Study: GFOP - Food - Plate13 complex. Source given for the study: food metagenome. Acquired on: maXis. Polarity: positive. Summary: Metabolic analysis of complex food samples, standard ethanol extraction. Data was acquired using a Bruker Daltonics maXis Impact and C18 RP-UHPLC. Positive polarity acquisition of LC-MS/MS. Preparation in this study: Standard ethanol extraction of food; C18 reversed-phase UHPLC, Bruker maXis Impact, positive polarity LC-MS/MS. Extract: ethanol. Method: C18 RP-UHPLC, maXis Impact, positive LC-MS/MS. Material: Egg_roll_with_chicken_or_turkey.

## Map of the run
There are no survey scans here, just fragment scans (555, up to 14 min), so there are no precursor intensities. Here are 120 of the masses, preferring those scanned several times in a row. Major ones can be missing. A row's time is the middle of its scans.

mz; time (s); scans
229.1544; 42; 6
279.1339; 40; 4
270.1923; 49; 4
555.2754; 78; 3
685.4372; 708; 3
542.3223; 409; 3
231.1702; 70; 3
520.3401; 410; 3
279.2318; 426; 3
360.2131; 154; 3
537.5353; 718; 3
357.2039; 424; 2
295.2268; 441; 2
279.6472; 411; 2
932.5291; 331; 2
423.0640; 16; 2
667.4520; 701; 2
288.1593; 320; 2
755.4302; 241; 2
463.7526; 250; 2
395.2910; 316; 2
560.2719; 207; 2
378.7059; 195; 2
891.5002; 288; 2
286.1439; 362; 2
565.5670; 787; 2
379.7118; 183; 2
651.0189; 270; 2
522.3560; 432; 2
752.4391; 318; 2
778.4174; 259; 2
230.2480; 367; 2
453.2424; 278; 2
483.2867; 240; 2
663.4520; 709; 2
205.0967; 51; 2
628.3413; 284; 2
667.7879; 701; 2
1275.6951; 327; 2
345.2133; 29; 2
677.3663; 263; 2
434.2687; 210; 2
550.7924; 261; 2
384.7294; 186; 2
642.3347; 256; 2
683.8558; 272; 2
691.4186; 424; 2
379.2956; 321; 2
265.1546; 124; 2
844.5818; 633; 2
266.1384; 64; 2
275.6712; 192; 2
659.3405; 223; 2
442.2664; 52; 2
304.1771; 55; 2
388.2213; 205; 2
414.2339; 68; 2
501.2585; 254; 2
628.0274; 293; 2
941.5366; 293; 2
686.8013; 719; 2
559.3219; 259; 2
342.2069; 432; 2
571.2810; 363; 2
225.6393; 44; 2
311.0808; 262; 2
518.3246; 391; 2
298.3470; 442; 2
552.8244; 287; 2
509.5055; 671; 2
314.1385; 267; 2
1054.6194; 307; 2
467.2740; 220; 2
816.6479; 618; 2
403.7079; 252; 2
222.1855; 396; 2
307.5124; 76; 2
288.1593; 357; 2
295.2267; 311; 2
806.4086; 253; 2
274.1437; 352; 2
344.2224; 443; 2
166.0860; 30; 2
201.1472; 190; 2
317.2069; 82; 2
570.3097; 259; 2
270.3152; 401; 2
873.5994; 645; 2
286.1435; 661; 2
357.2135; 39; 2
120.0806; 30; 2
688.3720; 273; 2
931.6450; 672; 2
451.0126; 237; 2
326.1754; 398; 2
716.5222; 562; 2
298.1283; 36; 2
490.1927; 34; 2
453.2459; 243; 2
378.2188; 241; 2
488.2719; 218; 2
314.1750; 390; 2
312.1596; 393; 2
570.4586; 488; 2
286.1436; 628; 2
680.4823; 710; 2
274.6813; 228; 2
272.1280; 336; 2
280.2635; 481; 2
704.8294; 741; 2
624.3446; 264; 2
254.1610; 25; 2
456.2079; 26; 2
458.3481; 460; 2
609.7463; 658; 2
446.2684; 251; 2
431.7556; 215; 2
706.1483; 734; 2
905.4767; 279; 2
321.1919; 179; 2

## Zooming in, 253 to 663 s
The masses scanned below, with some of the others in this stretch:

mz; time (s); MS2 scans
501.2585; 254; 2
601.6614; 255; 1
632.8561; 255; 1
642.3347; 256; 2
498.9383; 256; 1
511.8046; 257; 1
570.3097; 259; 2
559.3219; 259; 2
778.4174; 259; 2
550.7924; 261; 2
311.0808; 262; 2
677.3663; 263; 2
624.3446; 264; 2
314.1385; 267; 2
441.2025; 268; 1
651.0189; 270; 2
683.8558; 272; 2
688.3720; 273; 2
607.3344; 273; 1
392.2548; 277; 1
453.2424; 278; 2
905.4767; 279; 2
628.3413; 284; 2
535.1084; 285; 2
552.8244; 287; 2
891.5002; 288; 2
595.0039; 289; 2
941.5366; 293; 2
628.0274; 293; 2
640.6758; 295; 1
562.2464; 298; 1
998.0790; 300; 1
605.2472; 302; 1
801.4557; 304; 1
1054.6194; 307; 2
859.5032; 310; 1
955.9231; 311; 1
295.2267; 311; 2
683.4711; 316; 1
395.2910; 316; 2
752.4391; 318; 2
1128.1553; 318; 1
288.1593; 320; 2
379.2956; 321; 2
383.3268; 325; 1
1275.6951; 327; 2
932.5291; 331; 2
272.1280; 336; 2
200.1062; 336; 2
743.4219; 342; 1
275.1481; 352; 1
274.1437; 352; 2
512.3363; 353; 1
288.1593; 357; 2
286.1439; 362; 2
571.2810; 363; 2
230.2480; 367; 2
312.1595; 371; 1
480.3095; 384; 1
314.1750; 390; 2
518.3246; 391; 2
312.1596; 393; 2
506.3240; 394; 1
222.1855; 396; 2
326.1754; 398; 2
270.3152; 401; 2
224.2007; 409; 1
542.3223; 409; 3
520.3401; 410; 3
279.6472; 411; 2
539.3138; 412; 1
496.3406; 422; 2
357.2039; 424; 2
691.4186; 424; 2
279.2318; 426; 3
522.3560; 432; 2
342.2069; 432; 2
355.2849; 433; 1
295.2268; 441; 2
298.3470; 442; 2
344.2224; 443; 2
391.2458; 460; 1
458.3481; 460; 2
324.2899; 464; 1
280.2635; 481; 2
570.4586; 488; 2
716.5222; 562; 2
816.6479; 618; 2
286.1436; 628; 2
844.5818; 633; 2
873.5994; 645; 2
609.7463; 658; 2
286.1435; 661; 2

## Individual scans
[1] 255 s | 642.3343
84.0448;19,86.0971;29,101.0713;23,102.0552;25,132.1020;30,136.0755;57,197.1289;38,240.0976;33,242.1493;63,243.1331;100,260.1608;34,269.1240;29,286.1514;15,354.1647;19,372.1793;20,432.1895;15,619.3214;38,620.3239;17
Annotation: Small ions: 132.1020 C6H14NO2+, 102.0552 C4H8NO2+, 101.0713 C4H9N2O+, 86.0971 C5H12N+, 84.0448 C4H6NO+. No formula scored well. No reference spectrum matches.

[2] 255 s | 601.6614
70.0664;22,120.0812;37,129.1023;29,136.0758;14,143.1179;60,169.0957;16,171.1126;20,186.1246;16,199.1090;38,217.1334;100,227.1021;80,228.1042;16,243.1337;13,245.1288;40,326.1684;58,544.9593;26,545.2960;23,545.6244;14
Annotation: Small ions: 143.1179 C7H15N2O+, 136.0758 C8H10NO+, 129.1023 C6H13N2O+, 120.0812 C8H10N+. No formula scored well. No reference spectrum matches.

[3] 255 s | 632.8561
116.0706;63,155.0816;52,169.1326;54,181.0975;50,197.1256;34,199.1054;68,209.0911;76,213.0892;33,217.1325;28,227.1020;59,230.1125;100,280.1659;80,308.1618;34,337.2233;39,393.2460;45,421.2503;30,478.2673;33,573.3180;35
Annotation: Small ions: 116.0706 C5H10NO2+. No formula scored well. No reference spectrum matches.

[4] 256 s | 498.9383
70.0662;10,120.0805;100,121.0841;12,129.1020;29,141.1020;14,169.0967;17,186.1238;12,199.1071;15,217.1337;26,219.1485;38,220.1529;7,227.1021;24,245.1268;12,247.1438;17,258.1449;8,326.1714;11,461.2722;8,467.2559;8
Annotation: Small ions: 120.0805 C8H10N+. No formula scored well. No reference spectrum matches.

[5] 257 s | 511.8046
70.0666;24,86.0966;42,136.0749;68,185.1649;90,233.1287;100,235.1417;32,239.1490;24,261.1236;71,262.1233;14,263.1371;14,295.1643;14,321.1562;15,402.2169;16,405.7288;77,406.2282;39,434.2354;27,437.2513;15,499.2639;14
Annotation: Small ions: 86.0966 C5H12N+. No formula scored well. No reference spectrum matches.

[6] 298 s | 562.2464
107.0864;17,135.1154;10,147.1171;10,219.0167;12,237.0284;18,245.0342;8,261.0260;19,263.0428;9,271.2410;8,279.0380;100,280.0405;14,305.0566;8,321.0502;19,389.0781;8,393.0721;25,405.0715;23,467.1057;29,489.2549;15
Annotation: Small ions: 147.1171 C11H15+, 107.0864 C8H11+. No formula scored well. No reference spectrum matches.

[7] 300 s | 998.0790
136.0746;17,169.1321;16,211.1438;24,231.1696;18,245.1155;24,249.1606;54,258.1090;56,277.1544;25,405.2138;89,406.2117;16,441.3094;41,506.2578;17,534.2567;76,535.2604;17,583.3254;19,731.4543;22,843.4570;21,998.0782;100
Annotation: No formula scored well. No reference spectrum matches.

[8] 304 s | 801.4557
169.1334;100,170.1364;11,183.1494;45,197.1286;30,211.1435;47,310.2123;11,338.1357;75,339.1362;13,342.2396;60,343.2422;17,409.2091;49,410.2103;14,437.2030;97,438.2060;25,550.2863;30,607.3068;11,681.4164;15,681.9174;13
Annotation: No formula scored well. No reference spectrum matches.

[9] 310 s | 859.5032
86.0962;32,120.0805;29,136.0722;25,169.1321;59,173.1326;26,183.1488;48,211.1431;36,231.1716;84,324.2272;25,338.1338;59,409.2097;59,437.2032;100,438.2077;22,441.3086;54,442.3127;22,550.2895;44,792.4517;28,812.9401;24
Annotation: Small ions: 173.1326 C13H17+, 120.0805 C8H10N+, 86.0962 C5H12N+. No formula scored well. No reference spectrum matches.

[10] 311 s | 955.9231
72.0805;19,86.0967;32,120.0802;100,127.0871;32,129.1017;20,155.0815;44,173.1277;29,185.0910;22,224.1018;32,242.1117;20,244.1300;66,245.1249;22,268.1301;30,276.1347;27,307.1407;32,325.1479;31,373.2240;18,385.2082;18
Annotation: Small ions: 155.0815 C7H11N2O2+, 127.0871 C6H11N2O+, 120.0802 C8H10N+, 86.0967 C5H12N+, 72.0805 C4H10N+. No formula scored well. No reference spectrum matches.

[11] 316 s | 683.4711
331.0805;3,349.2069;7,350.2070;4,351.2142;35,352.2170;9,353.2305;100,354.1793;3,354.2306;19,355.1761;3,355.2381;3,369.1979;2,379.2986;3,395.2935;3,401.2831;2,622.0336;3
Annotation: Best ion formula, uncertain: C36H68NaO10+.

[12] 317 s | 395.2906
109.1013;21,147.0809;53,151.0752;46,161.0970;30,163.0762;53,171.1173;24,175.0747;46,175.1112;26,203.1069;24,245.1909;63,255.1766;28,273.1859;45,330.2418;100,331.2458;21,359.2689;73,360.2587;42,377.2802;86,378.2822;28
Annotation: Best ion formula, uncertain: C22H39N2O4+. This spectrum alone may not be enough to confirm it.
Peak assignments:
  377.2802: C22H37N2O3+ (loss of H2O)
  359.2689: C22H35N2O2+ (loss of 2 H2O)
  330.2418: C21H32NO2+
  245.1909: C17H25O+ (loss of C5H14N2O3)
  203.1069: C13H15O2+
  175.1112: C12H15O+
  175.0747: C11H11O2+
  171.1173: C13H15+
  163.0762: C10H11O2+
  151.0752: C9H11O2+
  147.0809: C10H11O+
  109.1013: C8H13+

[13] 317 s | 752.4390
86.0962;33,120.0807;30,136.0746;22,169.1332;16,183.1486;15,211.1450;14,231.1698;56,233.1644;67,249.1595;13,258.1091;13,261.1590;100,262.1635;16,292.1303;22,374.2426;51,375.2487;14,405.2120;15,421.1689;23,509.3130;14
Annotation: Small ions: 120.0807 C8H10N+, 86.0962 C5H12N+. No formula scored well. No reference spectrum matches.

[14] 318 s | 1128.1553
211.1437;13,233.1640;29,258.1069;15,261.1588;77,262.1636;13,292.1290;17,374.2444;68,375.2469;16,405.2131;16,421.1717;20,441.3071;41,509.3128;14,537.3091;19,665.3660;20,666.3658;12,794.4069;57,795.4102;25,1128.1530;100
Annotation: No formula scored well. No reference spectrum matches.

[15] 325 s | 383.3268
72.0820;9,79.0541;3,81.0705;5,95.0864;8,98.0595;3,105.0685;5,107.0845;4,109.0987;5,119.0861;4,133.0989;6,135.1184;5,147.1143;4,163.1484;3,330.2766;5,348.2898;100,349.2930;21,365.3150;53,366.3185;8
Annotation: Likely formula C22H42N2O3 ([M+H]+, ion C22H43N2O3+).
Peak assignments:
  365.3150: C22H41N2O2+ (loss of H2O)
  348.2898: C22H38NO2+ (loss of H2O + NH3)
  119.0861: C9H11+
  107.0845: C8H11+
  95.0864: C7H11+
  81.0705: C6H9+

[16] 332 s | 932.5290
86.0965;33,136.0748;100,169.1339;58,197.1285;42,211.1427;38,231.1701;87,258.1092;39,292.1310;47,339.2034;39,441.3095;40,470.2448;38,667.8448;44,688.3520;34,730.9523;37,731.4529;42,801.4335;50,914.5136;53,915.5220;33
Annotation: Precursor loses H2O to 914.5136. Small ions: 169.1339 C9H17N2O+, 86.0965 C5H12N+. No formula scored well. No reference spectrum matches.

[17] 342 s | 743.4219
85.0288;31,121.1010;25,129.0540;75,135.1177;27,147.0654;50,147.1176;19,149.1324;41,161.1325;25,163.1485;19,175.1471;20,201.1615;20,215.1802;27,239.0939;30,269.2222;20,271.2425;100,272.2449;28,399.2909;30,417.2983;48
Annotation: Likely formula C38H62O14 ([M+H]+, ion C38H63O14+). Likely class: Prenol lipids.
Peak assignments:
  417.2983: C26H41O4+
  399.2909: C26H39O3+
  271.2425: C20H31+
  215.1802: C16H23+
  175.1471: C13H19+
  163.1485: C12H19+
  161.1325: C12H17+
  149.1324: C11H17+
  147.1176: C11H15+
  147.0654: C6H11O4+
  135.1177: C10H15+
  129.0540: C6H9O3+
  121.1010: C9H13+
  85.0288: C4H5O2+

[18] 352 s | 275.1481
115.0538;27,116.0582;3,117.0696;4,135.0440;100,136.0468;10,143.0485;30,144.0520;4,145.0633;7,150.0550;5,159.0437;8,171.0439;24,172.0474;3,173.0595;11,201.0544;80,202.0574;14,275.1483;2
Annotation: Best ion formula, uncertain: C16H20NO3+. What was isolated is the M+1 isotope of that ion.

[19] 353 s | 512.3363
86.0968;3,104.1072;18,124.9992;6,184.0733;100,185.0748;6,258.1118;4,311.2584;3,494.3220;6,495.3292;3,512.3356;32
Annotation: Tentatively the lipid LPC 16:0;O (C24H50NO8P, [M+H]+).
Peak assignments:
  512.3356: C24H51NO8P+ (precursor)
  494.3220: C24H49NO7P+ (loss of H2O)
  184.0733: C5H15NO4P+
  124.9992: C2H6O4P+
  104.1072: C5H14NO+

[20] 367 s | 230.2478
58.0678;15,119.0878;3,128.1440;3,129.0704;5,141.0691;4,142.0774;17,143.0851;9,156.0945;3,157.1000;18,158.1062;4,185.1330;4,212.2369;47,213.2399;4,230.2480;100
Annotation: Likely formula C14H31NO ([M+H]+, ion C14H32NO+).

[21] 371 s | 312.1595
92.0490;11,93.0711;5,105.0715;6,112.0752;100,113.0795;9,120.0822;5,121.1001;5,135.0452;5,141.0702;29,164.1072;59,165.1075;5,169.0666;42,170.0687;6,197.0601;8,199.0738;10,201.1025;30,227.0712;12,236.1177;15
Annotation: [M+H]+ of C19H21NO3; best candidate, uncertain: Piperettine, O=C(C=CC=CC=Cc1ccc2c(c1)OCO2)N1CCCCC1.
Structure candidates for C19H21NO3 [M+H]+, most likely first:
  Piperettine, O=C(C=CC=CC=Cc1ccc2c(c1)OCO2)N1CCCCC1: 0.66
  not listed: 0.34
Peak assignments:
  227.0712: C14H11O3+ (loss of C5H11N)
  197.0601: C13H9O2+ (loss of C6H13NO)
  164.1072: C10H14NO+ (loss of C9H8O2)
  141.0702: C11H9+ (loss of C8H13NO3)
  121.1001: C9H13+ (loss of C10H9NO3)
  112.0752: C6H10NO+
  92.0490: C6H6N+

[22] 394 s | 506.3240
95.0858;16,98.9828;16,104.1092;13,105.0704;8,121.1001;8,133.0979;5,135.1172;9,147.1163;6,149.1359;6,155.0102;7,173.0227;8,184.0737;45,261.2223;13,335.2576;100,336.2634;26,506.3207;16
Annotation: Tentatively the lipid LPE 20:2 (C25H48NO7P, [M+H]+).
Peak assignments:
  506.3207: C25H49NO7P+ (precursor)
  335.2576: C21H35O3+
  261.2223: C18H29O+
  184.0737: C5H15NO4P+
  155.0102: C3H8O5P+
  147.1163: C11H15+
  135.1172: C10H15+
  105.0704: C8H9+
  95.0858: C7H11+

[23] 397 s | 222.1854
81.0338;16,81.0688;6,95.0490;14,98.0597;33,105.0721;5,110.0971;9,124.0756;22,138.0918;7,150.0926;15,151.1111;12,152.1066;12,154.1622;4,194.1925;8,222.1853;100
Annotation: Probably FA 10:2 amide of pyrrolidine, C14H23NO, as [M+H]+.
Peak assignments:
  222.1853: C14H24NO+ (precursor)
  152.1066: C9H14NO+ (loss of C5H10)
  151.1111: C10H15O+ (loss of C4H9N)
  138.0918: C8H12NO+ (loss of C6H12)
  124.0756: C7H10NO+ (loss of C7H14)
  110.0971: C7H12N+ (loss of C7H12O)
  98.0597: C5H8NO+ (loss of C9H16)
  95.0490: C6H7O+ (loss of C8H17N)
  81.0338: C5H5O+ (loss of C9H19N)

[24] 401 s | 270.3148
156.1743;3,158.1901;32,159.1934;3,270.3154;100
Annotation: Likely Dimethyldioctylammonium, CCCCCCCC[N+](C)(C)CCCCCCCC (C18H40N, [M]+).
Structure candidates for C18H40N [M]+, most likely first:
  Dimethyldioctylammonium, CCCCCCCC[N+](C)(C)CCCCCCCC: 0.83
  not listed: 0.17
Peak assignments:
  270.3154: C18H40N+ (precursor)
  158.1901: C10H24N+ (loss of C8H16)
  156.1743: C10H22N+ (loss of C8H18)

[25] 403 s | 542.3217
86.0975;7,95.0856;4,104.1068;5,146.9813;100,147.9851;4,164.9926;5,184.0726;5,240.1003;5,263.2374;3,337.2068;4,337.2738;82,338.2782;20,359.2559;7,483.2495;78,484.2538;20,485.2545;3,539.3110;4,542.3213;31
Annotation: Likely formula C26H50NO7P ([M+Na]+, ion C26H50NNaO7P+). Likely class: Glycerophospholipids.
Peak assignments:
  542.3213: C26H50NNaO7P+ (precursor)
  483.2495: C23H41NaO7P+ (loss of C3H9N)
  337.2738: C21H37O3+
  164.9926: C2H7NaO5P+
  146.9813: C2H5NaO4P+
  104.1068: C5H14NO+

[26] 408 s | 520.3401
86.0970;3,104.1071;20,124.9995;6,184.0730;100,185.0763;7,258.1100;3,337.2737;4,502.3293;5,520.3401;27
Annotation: Comes out with scan 25, and together they fit one molecule, C26H50NO7P, as [M+Na]+ there and [M+H]+ here. LPC 18:2, C26H50NO7P, [M+H]+; lysophosphatidylcholine by its class-specific fragments.
Peak assignments:
  520.3401: C26H51NO7P+ (precursor)
  502.3293: C26H49NO6P+ (loss of H2O)
  184.0730: C5H15NO4P+
  124.9995: C2H6O4P+
  104.1071: C5H14NO+

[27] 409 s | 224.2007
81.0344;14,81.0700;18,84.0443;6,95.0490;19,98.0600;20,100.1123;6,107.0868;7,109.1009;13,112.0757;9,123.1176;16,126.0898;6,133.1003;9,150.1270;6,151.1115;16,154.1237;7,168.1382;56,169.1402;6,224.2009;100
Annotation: Probably FA 10:2 amide of isobutylamine, C14H25NO, as [M+H]+.
Peak assignments:
  224.2009: C14H26NO+ (precursor)
  168.1382: C10H18NO+ (loss of C4H8)
  151.1115: C10H15O+ (loss of C4H11N)
  150.1270: C10H16N+ (loss of C4H10O)
  123.1176: C9H15+ (loss of C5H11NO)
  112.0757: C6H10NO+ (loss of C8H16)
  109.1009: C8H13+ (loss of C6H13NO)
  100.1123: C6H14N+ (loss of C8H12O)
  98.0600: C5H8NO+ (loss of C9H18)
  95.0490: C6H7O+ (loss of C8H19N)
  84.0443: C4H6NO+ (loss of C10H20)
  81.0700: C6H9+ (loss of C8H17NO)
  81.0344: C5H5O+ (loss of C9H21N)

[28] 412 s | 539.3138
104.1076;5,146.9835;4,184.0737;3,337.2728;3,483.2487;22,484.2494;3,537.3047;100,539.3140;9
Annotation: Precursor loses C4H8 to 483.2487. Small ions: 104.1076 C5H14NO+. No formula scored well. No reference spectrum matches.

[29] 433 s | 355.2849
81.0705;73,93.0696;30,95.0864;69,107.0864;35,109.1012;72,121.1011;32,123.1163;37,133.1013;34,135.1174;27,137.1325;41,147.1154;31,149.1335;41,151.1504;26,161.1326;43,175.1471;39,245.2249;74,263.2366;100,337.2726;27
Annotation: Likely formula C21H38O4 ([M+H]+, ion C21H39O4+).
Peak assignments:
  337.2726: C21H37O3+ (loss of H2O)
  263.2366: C18H31O+ (loss of C3H8O3)
  245.2249: C18H29+
  175.1471: C13H19+
  161.1326: C12H17+
  137.1325: C10H17+
  135.1174: C10H15+
  133.1013: C10H13+
  123.1163: C9H15+
  121.1011: C9H13+
  109.1012: C8H13+
  107.0864: C8H11+
  95.0864: C7H11+
  93.0696: C7H9+
  81.0705: C6H9+

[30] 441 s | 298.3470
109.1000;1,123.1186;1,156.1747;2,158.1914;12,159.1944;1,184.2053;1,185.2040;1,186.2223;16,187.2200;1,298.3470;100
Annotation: Composition C20H44N+; not identified further. Likely class: Organonitrogen compounds. A better scan would help confirm this.
Peak assignments:
  298.3470: C20H44N+ (precursor)
  186.2223: C12H28N+ (loss of C8H16)
  184.2053: C12H26N+ (loss of C8H18)
  156.1747: C10H22N+ (loss of C10H22)

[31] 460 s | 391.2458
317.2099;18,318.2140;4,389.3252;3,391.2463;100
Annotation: Best ion formula, uncertain: C21H36NaO5+.

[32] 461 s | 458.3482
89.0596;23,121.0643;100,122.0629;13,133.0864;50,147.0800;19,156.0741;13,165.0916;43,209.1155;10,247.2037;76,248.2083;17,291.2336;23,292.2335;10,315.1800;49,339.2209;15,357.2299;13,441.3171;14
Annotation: Best ion formula, uncertain: C25H48NO6+. This spectrum alone may not be enough to confirm it.
Structure candidates for C25H44O6 [M+NH4]+, most likely first:
  CCCCCCCCCc1ccc(OCCOCCOCCOCCOCCO)cc1: 0.17
  not listed: 0.83
Peak assignments:
  315.1800: C16H27O6+ (loss of C9H21N)
  165.0916: C10H13O2+
  147.0800: C10H11O+
  121.0643: C8H9O+

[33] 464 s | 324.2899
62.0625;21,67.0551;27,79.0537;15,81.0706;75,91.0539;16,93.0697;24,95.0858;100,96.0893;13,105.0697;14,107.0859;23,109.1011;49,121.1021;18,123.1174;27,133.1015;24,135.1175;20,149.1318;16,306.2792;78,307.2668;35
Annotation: Likely formula C20H37NO2 ([M+H]+, ion C20H38NO2+).
Peak assignments:
  306.2792: C20H36NO+ (loss of H2O)
  149.1318: C11H17+ (loss of C9H21NO2)
  135.1175: C10H15+ (loss of C10H23NO2)
  133.1015: C10H13+
  123.1174: C9H15+
  121.1021: C9H13+
  109.1011: C8H13+
  107.0859: C8H11+
  105.0697: C8H9+
  95.0858: C7H11+
  93.0697: C7H9+
  91.0539: C7H7+
  81.0706: C6H9+
  79.0537: C6H7+
  67.0551: C5H7+

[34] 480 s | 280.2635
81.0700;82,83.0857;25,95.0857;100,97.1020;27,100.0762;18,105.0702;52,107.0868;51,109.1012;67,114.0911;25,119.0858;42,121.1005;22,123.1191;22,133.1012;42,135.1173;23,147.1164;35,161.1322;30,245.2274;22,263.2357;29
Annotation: Tentatively the lipid FA 18:2 amide (C18H33NO, [M+H]+).
Peak assignments:
  263.2357: C18H31O+ (loss of NH3)
  245.2274: C18H29+ (loss of H2O + NH3)
  147.1164: C11H15+
  135.1173: C10H15+ (loss of C8H19NO)
  133.1012: C10H13+
  121.1005: C9H13+ (loss of C9H21NO)
  119.0858: C9H11+
  114.0911: C6H12NO+ (loss of C12H22)
  109.1012: C8H13+ (loss of C10H21NO)
  105.0702: C8H9+
  100.0762: C5H10NO+ (loss of C13H24)
  97.1020: C7H13+ (loss of C11H21NO)
  95.0857: C7H11+ (loss of C11H23NO)
  83.0857: C6H11+ (loss of C12H23NO)
  81.0700: C6H9+ (loss of C12H25NO)

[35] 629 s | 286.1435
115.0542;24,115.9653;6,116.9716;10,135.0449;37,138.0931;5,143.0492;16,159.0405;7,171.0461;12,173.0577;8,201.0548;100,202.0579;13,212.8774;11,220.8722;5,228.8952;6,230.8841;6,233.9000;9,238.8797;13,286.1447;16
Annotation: Formula candidates: C17H20NO3+, score 0.53. Top candidate: [M+H]+ of C17H19NO3. Under C17H20NO3+: fragments: 201.0548 C12H9O3+, 143.0492 C10H7O+, 135.0449 C8H7O2+, 115.0542 C9H7+. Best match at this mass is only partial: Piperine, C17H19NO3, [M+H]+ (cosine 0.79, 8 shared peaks).

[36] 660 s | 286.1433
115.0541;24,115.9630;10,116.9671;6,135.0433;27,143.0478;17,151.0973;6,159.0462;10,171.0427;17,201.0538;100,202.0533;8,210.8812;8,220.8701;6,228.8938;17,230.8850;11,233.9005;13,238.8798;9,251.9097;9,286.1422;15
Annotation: Best ion formula, uncertain: C17H20NO3+. A better scan would help confirm this.
Peak assignments:
  286.1422: C17H20NO3+ (precursor)
  201.0538: C12H9O3+ (loss of C5H11N)
  135.0433: C8H7O2+ (loss of C9H13NO)
  115.0541: C9H7+ (loss of C8H13NO3)

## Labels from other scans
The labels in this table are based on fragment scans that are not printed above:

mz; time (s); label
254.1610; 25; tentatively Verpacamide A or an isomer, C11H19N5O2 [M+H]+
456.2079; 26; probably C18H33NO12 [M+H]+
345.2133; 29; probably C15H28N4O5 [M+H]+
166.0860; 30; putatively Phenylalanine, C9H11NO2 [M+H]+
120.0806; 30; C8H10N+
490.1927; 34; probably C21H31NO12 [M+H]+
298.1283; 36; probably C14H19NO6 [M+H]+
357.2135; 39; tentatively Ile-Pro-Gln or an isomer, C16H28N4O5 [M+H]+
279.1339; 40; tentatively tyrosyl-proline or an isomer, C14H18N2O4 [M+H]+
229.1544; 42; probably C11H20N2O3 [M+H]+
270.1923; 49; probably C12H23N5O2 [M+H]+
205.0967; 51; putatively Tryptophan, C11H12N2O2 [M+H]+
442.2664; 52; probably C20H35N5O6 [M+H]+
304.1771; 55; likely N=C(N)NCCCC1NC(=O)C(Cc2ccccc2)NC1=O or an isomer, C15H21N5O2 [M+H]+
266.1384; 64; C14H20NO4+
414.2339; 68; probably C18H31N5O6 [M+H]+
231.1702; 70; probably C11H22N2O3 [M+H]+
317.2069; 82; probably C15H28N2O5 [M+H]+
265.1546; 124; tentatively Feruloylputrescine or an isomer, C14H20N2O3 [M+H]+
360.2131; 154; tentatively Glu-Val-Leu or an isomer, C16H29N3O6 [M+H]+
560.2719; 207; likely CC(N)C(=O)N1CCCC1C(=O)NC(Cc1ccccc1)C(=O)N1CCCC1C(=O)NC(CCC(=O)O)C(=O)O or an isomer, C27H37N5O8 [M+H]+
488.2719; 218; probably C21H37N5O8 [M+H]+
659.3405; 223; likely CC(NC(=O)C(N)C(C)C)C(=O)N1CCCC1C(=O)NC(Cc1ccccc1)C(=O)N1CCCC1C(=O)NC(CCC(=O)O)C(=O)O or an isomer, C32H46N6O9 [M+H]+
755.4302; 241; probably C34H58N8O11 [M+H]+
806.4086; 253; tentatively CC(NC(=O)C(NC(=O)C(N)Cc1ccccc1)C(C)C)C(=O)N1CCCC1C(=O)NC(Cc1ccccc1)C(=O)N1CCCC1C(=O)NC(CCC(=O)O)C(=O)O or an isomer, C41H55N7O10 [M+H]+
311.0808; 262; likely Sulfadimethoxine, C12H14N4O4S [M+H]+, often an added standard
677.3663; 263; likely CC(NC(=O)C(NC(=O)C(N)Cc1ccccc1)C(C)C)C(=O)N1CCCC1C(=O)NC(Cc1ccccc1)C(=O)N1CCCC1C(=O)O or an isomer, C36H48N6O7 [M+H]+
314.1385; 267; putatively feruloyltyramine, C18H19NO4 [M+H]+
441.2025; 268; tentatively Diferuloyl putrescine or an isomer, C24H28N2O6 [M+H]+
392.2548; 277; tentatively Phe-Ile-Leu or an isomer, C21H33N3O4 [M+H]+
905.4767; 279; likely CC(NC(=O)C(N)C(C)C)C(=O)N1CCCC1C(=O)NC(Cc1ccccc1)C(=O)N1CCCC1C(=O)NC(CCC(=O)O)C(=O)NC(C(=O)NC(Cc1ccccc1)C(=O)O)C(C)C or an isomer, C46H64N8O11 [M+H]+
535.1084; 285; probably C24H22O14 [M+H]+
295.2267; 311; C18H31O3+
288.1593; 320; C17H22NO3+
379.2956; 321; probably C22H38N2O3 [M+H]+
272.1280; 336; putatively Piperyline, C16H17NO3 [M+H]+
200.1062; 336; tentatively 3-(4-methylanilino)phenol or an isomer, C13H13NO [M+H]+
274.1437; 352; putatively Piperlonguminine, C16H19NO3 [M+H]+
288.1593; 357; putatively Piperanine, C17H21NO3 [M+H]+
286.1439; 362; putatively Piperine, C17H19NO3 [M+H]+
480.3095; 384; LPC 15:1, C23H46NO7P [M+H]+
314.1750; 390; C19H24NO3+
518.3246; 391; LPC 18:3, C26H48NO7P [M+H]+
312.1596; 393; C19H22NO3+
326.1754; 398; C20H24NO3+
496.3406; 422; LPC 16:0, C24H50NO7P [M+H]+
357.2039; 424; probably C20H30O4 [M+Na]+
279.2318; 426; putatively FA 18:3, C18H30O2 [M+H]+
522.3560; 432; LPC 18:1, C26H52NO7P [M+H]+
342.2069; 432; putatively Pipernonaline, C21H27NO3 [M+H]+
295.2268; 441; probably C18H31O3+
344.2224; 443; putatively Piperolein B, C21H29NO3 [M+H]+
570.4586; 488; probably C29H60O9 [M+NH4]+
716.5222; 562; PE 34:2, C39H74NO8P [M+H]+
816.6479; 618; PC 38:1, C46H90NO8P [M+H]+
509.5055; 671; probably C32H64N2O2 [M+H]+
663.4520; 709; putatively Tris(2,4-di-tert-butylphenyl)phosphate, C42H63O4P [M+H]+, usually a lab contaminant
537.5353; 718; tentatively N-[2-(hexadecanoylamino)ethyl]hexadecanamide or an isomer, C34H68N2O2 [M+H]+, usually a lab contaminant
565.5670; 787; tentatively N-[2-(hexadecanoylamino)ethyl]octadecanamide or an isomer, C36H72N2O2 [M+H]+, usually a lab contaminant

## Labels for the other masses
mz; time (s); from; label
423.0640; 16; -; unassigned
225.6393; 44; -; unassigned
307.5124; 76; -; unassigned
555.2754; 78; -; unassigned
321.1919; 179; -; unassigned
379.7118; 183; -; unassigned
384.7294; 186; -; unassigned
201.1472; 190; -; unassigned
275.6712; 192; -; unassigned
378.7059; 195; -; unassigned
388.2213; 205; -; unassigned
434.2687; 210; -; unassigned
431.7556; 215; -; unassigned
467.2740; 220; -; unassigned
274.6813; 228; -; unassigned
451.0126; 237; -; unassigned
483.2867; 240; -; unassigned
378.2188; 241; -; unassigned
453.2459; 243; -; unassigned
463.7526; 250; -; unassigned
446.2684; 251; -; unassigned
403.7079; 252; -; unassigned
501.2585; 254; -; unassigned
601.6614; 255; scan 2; unassigned
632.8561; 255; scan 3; unassigned
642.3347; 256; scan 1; unassigned
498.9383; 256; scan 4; unassigned
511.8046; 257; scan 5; unassigned
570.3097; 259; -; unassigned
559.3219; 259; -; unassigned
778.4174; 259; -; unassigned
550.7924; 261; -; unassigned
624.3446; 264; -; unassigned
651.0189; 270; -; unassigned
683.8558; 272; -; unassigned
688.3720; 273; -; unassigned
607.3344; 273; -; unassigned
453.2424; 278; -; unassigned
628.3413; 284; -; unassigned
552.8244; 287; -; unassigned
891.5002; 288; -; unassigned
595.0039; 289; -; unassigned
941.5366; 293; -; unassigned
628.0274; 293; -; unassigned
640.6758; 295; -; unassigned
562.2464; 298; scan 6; unassigned
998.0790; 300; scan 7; unassigned
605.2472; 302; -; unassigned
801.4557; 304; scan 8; unassigned
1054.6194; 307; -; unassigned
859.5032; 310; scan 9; unassigned
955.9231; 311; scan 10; unassigned
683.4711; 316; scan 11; tentatively C36H68NaO10+
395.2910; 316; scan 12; tentatively C22H39N2O4+
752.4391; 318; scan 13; unassigned
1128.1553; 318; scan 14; unassigned
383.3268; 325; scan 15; probably C22H42N2O3 [M+H]+
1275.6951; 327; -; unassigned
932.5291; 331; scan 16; unassigned
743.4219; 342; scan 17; probably C38H62O14 [M+H]+
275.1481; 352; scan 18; perhaps an isotope peak of C16H20NO3+
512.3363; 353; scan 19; tentatively LPC 16:0;O, C24H50NO8P [M+H]+
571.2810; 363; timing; probably [2M+H]+ of the molecule that gives 286.1439 (putatively Piperine)
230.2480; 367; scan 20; probably C14H31NO [M+H]+
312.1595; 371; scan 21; tentatively Piperettine, C19H21NO3 [M+H]+
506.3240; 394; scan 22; tentatively LPE 20:2, C25H48NO7P [M+H]+
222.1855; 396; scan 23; likely FA 10:2 amide of pyrrolidine, C14H23NO [M+H]+
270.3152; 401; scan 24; likely Dimethyldioctylammonium, C18H40N [M]+, usually a lab contaminant
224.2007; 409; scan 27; likely FA 10:2 amide of isobutylamine, C14H25NO [M+H]+
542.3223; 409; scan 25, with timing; probably [M+Na]+ of the molecule that gives 520.3401 (LPC 18:2)
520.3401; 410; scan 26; LPC 18:2, C26H50NO7P [M+H]+
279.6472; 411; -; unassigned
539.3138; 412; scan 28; unassigned
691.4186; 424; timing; probably [2M+Na]+ of the molecule that gives 357.2039 (C20H30O4)
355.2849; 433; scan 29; probably C21H38O4 [M+H]+
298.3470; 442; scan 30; probably C20H44N+
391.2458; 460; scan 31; tentatively C21H36NaO5+
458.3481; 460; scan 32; tentatively C25H48NO6+
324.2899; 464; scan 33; probably C20H37NO2 [M+H]+
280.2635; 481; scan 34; tentatively FA 18:2 amide, C18H33NO [M+H]+
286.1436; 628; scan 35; unassigned
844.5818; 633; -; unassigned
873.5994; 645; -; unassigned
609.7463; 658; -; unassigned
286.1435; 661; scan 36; tentatively C17H20NO3+
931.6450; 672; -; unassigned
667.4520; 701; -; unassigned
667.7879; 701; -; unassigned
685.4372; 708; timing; probably [M+Na]+ of the molecule that gives 663.4520 (putatively Tris(2,4-di-tert-butylphenyl)phosphate), usually a lab contaminant
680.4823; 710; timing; probably [M+NH4]+ of the molecule that gives 663.4520 (putatively Tris(2,4-di-tert-butylphenyl)phosphate), usually a lab contaminant
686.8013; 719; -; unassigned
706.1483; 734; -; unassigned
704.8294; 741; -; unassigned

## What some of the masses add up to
- At 362 s, 2 masses probably come from one molecule, putatively Piperine (C17H19NO3): 286.1439 [M+H]+ and 571.2810 [2M+H]+.
- At 410 s, 2 masses probably come from one molecule, LPC 18:2 (C26H50NO7P): 520.3401 [M+H]+ and 542.3223 [M+Na]+.
- At 424 s, 2 masses probably come from one molecule, C20H30O4: 357.2039 [M+Na]+ and 691.4186 [2M+Na]+.
- At 709 s, 3 masses probably come from one molecule, putatively Tris(2,4-di-tert-butylphenyl)phosphate (C42H63O4P), usually a lab contaminant: 663.4520 [M+H]+, 685.4372 [M+Na]+ and 680.4823 [M+NH4]+.